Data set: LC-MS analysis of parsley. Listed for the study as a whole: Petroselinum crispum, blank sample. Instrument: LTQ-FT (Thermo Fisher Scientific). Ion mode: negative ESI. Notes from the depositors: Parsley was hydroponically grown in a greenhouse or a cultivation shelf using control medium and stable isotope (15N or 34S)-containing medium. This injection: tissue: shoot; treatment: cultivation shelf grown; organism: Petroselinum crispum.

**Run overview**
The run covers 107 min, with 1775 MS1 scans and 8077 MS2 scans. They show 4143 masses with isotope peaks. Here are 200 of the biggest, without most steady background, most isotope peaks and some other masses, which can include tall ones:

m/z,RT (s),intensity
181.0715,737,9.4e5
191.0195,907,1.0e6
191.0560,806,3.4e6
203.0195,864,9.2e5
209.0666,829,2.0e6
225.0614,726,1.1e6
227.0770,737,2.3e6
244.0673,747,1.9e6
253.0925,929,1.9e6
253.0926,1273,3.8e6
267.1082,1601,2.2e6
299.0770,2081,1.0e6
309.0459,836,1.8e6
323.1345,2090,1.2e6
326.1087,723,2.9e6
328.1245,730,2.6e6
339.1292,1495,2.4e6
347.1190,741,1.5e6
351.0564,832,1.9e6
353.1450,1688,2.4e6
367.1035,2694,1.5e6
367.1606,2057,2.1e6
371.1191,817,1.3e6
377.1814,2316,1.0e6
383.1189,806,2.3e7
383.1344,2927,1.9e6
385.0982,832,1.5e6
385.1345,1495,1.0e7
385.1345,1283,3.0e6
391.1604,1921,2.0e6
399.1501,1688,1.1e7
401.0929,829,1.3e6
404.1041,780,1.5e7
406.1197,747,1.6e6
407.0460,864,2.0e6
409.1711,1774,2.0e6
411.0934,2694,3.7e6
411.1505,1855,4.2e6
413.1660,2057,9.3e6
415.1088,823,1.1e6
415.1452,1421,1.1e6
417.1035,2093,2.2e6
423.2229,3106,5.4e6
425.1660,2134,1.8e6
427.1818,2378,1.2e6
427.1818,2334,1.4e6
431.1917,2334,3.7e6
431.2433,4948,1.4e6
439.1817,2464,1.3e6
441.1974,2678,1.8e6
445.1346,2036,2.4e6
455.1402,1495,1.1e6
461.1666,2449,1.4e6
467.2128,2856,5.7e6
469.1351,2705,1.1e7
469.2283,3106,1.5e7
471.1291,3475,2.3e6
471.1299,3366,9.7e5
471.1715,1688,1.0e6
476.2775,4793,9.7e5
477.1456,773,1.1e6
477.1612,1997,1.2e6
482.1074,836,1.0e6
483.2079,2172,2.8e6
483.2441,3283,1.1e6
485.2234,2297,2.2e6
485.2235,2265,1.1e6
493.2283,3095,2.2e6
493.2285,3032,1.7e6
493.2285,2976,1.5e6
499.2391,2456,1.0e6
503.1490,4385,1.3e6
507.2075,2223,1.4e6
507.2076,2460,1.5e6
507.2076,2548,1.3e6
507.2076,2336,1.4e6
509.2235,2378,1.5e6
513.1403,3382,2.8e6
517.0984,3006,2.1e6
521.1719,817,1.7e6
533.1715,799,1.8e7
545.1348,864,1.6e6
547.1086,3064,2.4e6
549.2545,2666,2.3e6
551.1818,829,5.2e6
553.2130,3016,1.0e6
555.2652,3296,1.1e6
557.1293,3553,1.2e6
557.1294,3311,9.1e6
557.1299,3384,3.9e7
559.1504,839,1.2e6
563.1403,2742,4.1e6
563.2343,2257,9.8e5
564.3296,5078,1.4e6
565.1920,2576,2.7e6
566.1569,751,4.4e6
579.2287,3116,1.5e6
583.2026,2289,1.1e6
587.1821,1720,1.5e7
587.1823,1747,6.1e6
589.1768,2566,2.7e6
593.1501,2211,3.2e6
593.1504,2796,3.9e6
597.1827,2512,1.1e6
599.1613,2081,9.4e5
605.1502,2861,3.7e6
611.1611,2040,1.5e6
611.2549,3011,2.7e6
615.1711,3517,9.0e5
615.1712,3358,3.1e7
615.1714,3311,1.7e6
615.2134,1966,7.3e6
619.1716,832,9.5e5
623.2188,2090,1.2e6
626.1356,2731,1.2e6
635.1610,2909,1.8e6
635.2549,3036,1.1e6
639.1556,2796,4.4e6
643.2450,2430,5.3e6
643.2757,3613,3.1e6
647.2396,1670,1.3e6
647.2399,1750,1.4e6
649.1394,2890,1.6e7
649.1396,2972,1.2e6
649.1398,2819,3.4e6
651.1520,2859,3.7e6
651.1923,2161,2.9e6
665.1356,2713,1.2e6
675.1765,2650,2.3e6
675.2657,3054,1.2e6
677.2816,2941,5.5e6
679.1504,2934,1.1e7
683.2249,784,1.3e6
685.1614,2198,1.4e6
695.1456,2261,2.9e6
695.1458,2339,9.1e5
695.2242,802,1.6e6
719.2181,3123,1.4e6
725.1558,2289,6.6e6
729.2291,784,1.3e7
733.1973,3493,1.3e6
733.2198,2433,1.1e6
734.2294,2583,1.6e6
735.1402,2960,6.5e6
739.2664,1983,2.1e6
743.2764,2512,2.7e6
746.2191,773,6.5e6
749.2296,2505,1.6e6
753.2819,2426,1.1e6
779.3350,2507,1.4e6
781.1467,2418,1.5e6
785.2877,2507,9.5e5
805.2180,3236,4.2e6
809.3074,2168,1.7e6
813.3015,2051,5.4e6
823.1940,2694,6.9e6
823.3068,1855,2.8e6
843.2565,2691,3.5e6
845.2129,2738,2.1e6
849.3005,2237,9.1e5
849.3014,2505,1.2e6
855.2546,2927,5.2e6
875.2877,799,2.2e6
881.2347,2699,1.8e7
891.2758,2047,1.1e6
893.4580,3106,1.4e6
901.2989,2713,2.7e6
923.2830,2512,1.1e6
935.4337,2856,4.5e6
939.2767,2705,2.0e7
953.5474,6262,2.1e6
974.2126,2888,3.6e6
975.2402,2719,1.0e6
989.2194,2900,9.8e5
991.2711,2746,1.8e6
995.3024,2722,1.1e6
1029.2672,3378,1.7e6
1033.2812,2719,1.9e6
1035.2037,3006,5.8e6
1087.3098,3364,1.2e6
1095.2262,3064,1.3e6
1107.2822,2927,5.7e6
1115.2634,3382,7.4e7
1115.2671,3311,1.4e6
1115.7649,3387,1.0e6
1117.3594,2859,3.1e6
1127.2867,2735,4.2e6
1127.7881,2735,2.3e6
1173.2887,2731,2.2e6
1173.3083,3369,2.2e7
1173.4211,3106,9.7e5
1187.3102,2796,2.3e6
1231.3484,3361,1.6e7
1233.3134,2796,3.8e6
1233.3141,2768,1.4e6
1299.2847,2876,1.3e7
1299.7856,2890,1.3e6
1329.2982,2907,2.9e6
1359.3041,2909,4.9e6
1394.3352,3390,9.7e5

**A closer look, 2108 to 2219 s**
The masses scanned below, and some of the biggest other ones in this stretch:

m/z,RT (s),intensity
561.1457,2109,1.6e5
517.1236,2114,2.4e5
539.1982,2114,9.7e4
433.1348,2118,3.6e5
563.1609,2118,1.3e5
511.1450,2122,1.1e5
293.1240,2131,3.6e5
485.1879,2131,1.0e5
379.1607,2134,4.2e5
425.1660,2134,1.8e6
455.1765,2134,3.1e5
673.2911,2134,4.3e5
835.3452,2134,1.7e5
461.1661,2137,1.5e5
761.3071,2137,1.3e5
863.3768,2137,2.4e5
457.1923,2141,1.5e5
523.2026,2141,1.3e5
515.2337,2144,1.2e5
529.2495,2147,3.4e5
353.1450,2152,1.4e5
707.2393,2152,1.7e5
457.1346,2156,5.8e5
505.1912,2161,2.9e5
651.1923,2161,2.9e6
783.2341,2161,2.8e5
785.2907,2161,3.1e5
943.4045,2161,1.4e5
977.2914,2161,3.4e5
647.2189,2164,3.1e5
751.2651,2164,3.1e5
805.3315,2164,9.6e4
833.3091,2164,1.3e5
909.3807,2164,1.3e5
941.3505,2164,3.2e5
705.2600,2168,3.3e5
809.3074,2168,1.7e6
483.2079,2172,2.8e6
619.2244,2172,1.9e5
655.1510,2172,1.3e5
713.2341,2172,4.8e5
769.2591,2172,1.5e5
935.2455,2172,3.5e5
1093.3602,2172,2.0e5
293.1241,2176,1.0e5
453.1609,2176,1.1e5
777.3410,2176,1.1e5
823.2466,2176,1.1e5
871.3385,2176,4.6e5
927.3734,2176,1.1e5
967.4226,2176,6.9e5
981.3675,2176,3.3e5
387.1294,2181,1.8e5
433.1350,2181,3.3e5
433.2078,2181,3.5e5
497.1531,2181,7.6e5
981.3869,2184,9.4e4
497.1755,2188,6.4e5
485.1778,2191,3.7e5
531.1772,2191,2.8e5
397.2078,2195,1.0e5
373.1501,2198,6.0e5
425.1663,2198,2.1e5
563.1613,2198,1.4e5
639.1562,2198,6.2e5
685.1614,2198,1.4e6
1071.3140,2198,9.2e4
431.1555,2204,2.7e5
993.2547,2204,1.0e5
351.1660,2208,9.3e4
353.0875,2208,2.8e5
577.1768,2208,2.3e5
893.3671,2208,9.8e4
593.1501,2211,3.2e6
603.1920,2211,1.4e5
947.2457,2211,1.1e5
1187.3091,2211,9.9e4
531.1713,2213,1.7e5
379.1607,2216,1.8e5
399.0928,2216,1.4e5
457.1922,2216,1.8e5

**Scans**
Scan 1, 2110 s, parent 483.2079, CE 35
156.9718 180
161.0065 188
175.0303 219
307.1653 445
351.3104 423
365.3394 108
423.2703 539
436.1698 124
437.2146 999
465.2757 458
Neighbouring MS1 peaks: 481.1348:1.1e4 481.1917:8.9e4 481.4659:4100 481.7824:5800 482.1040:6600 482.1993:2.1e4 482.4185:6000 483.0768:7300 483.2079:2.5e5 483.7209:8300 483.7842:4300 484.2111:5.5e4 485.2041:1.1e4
Ion formula C20H35O13-; adduct and structure open. A better scan would help confirm this. Some main peaks are unassigned, so the spectrum may be mixed.

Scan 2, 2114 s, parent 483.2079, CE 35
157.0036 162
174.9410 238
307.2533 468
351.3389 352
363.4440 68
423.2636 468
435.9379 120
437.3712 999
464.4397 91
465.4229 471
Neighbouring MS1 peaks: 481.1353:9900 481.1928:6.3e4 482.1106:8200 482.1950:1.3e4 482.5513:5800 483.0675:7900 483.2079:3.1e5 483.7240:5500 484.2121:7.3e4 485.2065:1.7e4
Ion formula C20H35O13-; adduct and structure open. A better scan would help confirm this. Some main peaks are unassigned, so the spectrum may be mixed.

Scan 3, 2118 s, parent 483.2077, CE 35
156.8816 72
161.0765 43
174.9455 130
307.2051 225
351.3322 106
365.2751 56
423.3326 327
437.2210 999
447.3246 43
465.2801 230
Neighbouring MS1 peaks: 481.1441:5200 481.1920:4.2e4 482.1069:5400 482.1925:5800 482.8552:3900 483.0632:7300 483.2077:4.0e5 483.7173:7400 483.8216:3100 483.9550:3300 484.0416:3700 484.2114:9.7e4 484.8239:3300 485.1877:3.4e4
Ion formula C20H35O13-; adduct and structure open. A better scan would help confirm this. Some main peaks are unassigned, so the spectrum may be mixed.

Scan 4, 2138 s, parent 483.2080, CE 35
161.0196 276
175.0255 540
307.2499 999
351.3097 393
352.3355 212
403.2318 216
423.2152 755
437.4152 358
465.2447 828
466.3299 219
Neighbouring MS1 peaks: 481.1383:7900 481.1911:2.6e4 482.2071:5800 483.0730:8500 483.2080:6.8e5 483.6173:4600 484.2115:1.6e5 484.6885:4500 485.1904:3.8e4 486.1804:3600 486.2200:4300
Tentative composition C20H35O13-. Some main peaks are unassigned, so the spectrum may be mixed.

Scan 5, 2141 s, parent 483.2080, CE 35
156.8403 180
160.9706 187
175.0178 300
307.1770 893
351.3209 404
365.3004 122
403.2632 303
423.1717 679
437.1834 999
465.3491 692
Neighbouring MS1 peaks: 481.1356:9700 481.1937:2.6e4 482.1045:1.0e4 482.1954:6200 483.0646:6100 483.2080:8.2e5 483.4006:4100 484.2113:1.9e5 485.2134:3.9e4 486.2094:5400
Tentative composition C20H35O13-. Some main peaks are unassigned, so the spectrum may be mixed.

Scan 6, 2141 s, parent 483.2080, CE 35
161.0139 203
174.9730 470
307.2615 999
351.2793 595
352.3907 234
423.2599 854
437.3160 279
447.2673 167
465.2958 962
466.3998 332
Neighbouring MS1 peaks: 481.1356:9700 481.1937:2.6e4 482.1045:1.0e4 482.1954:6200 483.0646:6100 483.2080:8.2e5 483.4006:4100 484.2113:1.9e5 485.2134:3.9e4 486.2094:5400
Tentative composition C20H35O13-. Some main peaks are unassigned, so the spectrum may be mixed.

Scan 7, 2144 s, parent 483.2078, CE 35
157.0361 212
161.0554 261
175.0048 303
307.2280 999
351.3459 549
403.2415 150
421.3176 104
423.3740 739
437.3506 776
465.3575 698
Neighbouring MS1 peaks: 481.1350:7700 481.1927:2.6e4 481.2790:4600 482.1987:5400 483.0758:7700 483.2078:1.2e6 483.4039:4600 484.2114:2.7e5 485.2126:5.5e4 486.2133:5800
Ion formula C20H35O13-; adduct and structure open. A better scan would help confirm this. Some main peaks are unassigned, so the spectrum may be mixed.

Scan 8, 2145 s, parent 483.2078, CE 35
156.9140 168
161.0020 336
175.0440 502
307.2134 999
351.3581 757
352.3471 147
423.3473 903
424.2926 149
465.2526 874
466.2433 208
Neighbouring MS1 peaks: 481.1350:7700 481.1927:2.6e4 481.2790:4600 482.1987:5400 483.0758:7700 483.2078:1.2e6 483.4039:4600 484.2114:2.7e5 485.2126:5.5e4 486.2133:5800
Ion formula C20H35O13-; adduct and structure open. A better scan would help confirm this. Some main peaks are unassigned, so the spectrum may be mixed.

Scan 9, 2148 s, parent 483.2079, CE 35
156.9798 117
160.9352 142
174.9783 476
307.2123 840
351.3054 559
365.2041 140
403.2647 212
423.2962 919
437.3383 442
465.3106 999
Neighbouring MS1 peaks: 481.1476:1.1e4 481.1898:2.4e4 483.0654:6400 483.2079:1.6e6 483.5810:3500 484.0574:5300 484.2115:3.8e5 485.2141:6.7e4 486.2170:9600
Ion formula C20H35O13-; adduct and structure open. A better scan would help confirm this. Some main peaks are unassigned, so the spectrum may be mixed.

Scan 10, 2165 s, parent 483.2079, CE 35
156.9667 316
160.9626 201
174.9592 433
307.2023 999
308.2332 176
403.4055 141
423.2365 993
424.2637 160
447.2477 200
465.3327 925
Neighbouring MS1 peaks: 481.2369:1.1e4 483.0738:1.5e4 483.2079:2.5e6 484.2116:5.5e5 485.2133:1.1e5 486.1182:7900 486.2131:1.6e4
Ion formula C20H35O13-; adduct and structure open. A better scan would help confirm this. Some main peaks are unassigned, so the spectrum may be mixed.

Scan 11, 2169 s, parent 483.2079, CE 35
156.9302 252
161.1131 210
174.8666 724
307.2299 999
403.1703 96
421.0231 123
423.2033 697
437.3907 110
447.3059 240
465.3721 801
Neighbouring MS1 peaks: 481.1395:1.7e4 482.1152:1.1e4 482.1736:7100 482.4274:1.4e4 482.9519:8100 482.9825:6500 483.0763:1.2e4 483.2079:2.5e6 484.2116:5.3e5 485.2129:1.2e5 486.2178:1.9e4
Ion formula C20H35O13-; adduct and structure open. A better scan would help confirm this. Some main peaks are unassigned, so the spectrum may be mixed.

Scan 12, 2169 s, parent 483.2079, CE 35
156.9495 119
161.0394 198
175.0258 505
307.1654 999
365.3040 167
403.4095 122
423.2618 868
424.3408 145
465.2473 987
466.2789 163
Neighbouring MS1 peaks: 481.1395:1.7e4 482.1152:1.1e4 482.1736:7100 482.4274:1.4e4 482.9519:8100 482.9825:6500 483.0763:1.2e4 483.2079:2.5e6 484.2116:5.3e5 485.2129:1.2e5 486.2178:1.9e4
Ion formula C20H35O13-; adduct and structure open. A better scan would help confirm this. Some main peaks are unassigned, so the spectrum may be mixed.

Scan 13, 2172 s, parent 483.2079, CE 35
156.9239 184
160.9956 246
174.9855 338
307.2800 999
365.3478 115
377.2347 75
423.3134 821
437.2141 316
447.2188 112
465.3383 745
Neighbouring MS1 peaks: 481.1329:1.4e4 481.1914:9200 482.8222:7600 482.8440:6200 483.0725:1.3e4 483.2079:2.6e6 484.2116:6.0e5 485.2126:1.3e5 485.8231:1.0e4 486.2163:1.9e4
Ion formula C20H35O13-; adduct and structure open. A better scan would help confirm this. Some main peaks are unassigned, so the spectrum may be mixed.

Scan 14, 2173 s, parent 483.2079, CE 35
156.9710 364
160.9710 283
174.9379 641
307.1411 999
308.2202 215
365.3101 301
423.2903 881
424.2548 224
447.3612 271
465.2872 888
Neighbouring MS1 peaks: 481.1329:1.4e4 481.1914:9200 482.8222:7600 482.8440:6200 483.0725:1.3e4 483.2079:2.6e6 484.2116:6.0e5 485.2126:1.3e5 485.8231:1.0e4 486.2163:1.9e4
Ion formula C20H35O13-; adduct and structure open. A better scan would help confirm this. Some main peaks are unassigned, so the spectrum may be mixed.

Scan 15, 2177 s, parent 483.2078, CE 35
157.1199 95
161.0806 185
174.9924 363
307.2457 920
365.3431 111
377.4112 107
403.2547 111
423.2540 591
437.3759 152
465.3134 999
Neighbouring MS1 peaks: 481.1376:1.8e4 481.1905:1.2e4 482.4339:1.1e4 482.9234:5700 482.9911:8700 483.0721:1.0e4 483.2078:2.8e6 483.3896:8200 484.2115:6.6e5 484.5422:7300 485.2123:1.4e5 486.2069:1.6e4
Ion formula C20H35O13-; adduct and structure open. A better scan would help confirm this. Some main peaks are unassigned, so the spectrum may be mixed.

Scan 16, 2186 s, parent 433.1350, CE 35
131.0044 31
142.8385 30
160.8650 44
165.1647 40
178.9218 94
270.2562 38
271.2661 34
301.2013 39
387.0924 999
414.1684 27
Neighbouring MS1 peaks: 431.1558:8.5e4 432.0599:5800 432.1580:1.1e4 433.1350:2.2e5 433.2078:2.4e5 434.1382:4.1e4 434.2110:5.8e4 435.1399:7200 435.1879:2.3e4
Tentative composition C18H25O12-. The spectrum may be mixed.
Assigned peaks: m/z 387.0924 C16H19O11- (loss of C2H6O)

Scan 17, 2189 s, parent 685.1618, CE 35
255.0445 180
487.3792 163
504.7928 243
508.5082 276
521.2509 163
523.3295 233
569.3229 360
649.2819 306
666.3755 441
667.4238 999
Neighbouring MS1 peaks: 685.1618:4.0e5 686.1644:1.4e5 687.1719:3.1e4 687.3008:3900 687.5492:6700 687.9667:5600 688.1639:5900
Tentative composition C29H33O19-. Some main peaks are unassigned, so the spectrum may be mixed.

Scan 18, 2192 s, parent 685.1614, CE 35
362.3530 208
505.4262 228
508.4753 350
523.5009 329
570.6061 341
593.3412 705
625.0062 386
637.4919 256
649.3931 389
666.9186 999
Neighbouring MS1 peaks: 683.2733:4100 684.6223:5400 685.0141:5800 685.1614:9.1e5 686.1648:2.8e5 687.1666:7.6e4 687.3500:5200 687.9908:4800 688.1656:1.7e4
Tentative composition C29H33O19-. Some main peaks are unassigned, so the spectrum may be mixed.

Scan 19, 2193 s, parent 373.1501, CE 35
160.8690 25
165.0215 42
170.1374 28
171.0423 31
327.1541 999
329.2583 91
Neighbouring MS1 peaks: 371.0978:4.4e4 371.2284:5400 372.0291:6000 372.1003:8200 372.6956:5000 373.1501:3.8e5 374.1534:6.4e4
Tentative composition C17H25O9-. A better scan would help confirm this. Some main peaks are unassigned, so the spectrum may be mixed.

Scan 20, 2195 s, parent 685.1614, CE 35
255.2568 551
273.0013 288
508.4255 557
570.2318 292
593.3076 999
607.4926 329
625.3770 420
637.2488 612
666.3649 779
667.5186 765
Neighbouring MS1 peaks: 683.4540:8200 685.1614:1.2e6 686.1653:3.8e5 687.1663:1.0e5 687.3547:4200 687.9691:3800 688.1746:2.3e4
Tentative composition C29H33O19-. Some main peaks are unassigned, so the spectrum may be mixed.

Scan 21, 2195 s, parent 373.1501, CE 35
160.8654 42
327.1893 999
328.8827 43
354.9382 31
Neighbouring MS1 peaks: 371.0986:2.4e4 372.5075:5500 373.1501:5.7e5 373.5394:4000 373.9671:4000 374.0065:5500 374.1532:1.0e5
Tentative composition C17H25O9-. Some main peaks are unassigned, so the spectrum may be mixed.

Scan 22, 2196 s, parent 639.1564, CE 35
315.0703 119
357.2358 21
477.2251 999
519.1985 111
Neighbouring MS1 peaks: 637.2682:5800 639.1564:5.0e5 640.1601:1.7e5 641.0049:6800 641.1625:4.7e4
Tentative composition C28H31O17-. This ion alone may not settle the call. Some main peaks are unassigned, so the spectrum may be mixed.

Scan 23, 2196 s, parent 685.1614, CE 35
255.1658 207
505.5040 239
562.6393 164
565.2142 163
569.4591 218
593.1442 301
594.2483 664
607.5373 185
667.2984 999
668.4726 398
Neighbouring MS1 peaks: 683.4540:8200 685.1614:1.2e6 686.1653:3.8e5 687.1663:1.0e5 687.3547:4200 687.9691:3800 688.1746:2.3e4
Ion formula C29H33O19-; adduct and structure open. This ion alone may not settle the call. Some main peaks are unassigned, so the spectrum may be mixed.

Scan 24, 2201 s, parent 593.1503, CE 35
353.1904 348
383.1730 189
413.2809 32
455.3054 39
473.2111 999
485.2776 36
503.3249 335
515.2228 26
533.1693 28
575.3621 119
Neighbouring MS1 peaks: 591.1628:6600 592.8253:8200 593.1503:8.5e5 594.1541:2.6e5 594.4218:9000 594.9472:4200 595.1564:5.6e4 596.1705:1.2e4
Tentative composition C27H29O15-. A better scan would help confirm this. Some main peaks are unassigned, so the spectrum may be mixed.

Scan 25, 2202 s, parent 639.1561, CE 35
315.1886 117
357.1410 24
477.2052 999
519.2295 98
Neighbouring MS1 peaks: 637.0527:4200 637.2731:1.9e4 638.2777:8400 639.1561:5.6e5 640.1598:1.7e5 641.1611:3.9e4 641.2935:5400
Tentative composition C28H31O17-. This ion alone may not settle the call. Some main peaks are unassigned, so the spectrum may be mixed.

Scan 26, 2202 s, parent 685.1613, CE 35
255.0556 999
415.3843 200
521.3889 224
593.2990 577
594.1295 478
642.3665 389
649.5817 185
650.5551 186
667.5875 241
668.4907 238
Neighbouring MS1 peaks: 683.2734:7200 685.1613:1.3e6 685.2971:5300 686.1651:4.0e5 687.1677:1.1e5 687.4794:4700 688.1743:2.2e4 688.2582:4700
Ion formula C29H33O19-; adduct and structure open. This ion alone may not settle the call. Some main peaks are unassigned, so the spectrum may be mixed.

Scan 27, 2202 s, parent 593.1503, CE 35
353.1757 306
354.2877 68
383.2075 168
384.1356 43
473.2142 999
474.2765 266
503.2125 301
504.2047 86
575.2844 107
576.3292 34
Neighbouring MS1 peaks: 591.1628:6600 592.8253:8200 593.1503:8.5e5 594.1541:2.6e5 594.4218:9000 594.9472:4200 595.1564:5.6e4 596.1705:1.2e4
Tentative composition C27H29O15-. A better scan would help confirm this. Some main peaks are unassigned, so the spectrum may be mixed.

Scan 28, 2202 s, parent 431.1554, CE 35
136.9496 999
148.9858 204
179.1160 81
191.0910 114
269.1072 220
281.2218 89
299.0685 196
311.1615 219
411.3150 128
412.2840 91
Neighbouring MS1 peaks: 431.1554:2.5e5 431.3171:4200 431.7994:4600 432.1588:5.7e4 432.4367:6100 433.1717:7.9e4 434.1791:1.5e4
Tentative composition C19H27O11-. A better scan would help confirm this. Some main peaks are unassigned, so the spectrum may be mixed.

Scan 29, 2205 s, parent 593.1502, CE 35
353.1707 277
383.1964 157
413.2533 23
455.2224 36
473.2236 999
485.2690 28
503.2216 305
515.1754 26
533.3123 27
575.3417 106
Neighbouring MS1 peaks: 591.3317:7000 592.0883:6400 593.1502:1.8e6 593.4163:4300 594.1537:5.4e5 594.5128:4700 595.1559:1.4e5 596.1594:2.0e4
Tentative composition C27H29O15-. A better scan would help confirm this. Some main peaks are unassigned, so the spectrum may be mixed.

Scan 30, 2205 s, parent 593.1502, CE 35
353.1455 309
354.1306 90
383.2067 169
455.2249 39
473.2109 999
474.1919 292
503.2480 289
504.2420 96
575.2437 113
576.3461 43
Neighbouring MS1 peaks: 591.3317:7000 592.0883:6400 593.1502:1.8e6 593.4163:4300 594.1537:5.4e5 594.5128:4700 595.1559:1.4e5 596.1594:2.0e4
Ion formula C27H29O15-; adduct and structure open. A better scan would help confirm this. Some main peaks are unassigned, so the spectrum may be mixed.

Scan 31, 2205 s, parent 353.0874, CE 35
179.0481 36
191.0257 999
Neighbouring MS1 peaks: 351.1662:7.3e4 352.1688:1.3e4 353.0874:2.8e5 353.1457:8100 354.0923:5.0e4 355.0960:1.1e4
Ion formula C16H17O9-; adduct and structure open. A better scan would help confirm this. Some main peaks are unassigned, so the spectrum may be mixed.

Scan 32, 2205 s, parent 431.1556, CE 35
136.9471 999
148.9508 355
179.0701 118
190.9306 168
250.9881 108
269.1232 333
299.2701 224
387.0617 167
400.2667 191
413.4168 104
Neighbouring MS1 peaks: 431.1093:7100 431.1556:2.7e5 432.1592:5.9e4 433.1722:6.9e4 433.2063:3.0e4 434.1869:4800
Tentative composition C19H27O11-. A better scan would help confirm this. Some main peaks are unassigned, so the spectrum may be mixed.

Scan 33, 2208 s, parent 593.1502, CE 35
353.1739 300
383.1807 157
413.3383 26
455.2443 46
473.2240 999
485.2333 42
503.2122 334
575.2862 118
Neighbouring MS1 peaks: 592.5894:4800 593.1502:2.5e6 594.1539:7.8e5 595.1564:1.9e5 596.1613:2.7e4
Tentative composition C27H29O15-. A better scan would help confirm this. Some main peaks are unassigned, so the spectrum may be mixed.

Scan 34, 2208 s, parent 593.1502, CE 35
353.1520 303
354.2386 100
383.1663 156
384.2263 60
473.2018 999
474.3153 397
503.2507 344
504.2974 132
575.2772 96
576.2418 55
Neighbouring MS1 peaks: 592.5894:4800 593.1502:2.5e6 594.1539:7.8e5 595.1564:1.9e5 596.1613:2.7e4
Tentative composition C27H29O15-. A better scan would help confirm this. Some main peaks are unassigned, so the spectrum may be mixed.

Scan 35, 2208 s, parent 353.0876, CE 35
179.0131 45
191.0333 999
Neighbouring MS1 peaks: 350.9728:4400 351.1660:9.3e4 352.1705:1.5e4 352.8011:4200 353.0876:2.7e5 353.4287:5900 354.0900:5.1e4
Ion formula C16H17O9-; adduct and structure open. A better scan would help confirm this.

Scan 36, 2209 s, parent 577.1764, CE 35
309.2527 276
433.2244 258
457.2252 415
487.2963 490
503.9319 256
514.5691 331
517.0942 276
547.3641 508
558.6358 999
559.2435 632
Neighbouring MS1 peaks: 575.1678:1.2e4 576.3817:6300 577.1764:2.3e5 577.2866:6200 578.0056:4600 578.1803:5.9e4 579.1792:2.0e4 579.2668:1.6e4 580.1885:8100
Tentative composition C24H33O16-. Some main peaks are unassigned, so the spectrum may be mixed.

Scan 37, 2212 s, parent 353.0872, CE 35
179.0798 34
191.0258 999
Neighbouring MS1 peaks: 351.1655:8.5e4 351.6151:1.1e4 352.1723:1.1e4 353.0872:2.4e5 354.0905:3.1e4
Ion formula C16H17O9-; adduct and structure open. A better scan would help confirm this. Some main peaks are unassigned, so the spectrum may be mixed.

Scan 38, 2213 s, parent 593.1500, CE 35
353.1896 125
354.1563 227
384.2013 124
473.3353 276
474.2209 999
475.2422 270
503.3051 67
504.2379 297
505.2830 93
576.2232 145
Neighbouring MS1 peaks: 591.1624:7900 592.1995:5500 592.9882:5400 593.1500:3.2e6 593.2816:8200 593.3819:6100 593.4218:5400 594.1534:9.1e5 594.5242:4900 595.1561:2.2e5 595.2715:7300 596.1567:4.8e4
Tentative composition C27H29O15-. Some main peaks are unassigned, so the spectrum may be mixed.

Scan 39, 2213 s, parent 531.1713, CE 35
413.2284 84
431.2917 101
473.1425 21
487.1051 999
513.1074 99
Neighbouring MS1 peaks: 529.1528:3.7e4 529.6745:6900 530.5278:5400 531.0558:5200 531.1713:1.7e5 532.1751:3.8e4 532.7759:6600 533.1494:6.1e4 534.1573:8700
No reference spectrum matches. Candidate ion formulas, none certain: C29H28FN4OS2- 0.14.

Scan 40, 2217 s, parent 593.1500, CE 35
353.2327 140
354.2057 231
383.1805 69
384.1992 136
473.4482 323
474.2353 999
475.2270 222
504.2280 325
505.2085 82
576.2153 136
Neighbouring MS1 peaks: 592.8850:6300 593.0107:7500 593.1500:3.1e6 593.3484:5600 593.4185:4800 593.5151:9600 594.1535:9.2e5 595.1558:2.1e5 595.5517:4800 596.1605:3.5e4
Ion formula C27H29O15-; adduct and structure open. A better scan would help confirm this. Some main peaks are unassigned, so the spectrum may be mixed.

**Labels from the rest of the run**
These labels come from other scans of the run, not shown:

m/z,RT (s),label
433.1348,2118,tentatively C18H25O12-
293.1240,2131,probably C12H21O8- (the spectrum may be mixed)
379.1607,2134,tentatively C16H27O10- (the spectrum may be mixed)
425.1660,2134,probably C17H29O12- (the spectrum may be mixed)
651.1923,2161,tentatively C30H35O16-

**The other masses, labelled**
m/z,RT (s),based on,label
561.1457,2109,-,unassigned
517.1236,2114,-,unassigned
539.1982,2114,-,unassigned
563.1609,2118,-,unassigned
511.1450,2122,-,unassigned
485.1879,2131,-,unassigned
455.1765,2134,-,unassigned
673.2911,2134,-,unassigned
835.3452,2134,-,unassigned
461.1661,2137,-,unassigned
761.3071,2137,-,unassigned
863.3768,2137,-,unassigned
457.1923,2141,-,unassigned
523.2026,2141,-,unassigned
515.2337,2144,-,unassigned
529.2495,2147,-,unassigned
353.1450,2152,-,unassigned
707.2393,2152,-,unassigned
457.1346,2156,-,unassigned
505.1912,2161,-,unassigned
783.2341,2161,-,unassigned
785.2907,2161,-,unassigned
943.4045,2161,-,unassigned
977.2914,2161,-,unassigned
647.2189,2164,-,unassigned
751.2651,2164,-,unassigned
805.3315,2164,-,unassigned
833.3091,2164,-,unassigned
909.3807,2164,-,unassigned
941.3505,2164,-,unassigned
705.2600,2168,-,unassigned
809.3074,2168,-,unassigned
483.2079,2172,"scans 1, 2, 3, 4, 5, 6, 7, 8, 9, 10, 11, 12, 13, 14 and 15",probably C20H35O13- (the spectrum may be mixed)
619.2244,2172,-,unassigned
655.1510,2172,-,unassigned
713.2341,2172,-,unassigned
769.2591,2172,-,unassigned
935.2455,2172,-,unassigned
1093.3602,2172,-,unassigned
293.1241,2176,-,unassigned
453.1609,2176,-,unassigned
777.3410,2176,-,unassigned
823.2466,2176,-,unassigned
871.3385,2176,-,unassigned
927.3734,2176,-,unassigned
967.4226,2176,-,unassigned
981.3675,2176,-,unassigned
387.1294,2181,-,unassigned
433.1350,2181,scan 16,tentatively C18H25O12- (the spectrum may be mixed)
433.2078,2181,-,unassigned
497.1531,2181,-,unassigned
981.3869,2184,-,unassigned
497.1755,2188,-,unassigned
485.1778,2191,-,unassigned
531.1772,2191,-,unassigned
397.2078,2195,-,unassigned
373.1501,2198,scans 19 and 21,tentatively C17H25O9- (the spectrum may be mixed)
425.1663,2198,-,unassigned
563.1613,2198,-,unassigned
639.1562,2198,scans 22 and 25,tentatively C28H31O17- (the spectrum may be mixed)
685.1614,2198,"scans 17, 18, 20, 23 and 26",tentatively C29H33O19- (the spectrum may be mixed)
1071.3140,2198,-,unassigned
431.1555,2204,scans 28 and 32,tentatively C19H27O11- (the spectrum may be mixed)
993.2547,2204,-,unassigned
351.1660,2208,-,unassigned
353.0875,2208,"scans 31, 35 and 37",probably C16H17O9- (the spectrum may be mixed)
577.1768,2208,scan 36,tentatively C24H33O16- (the spectrum may be mixed)
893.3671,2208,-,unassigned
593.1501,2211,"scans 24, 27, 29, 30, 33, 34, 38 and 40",tentatively C27H29O15- (the spectrum may be mixed)
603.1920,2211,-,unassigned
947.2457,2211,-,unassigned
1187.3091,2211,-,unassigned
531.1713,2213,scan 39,unassigned
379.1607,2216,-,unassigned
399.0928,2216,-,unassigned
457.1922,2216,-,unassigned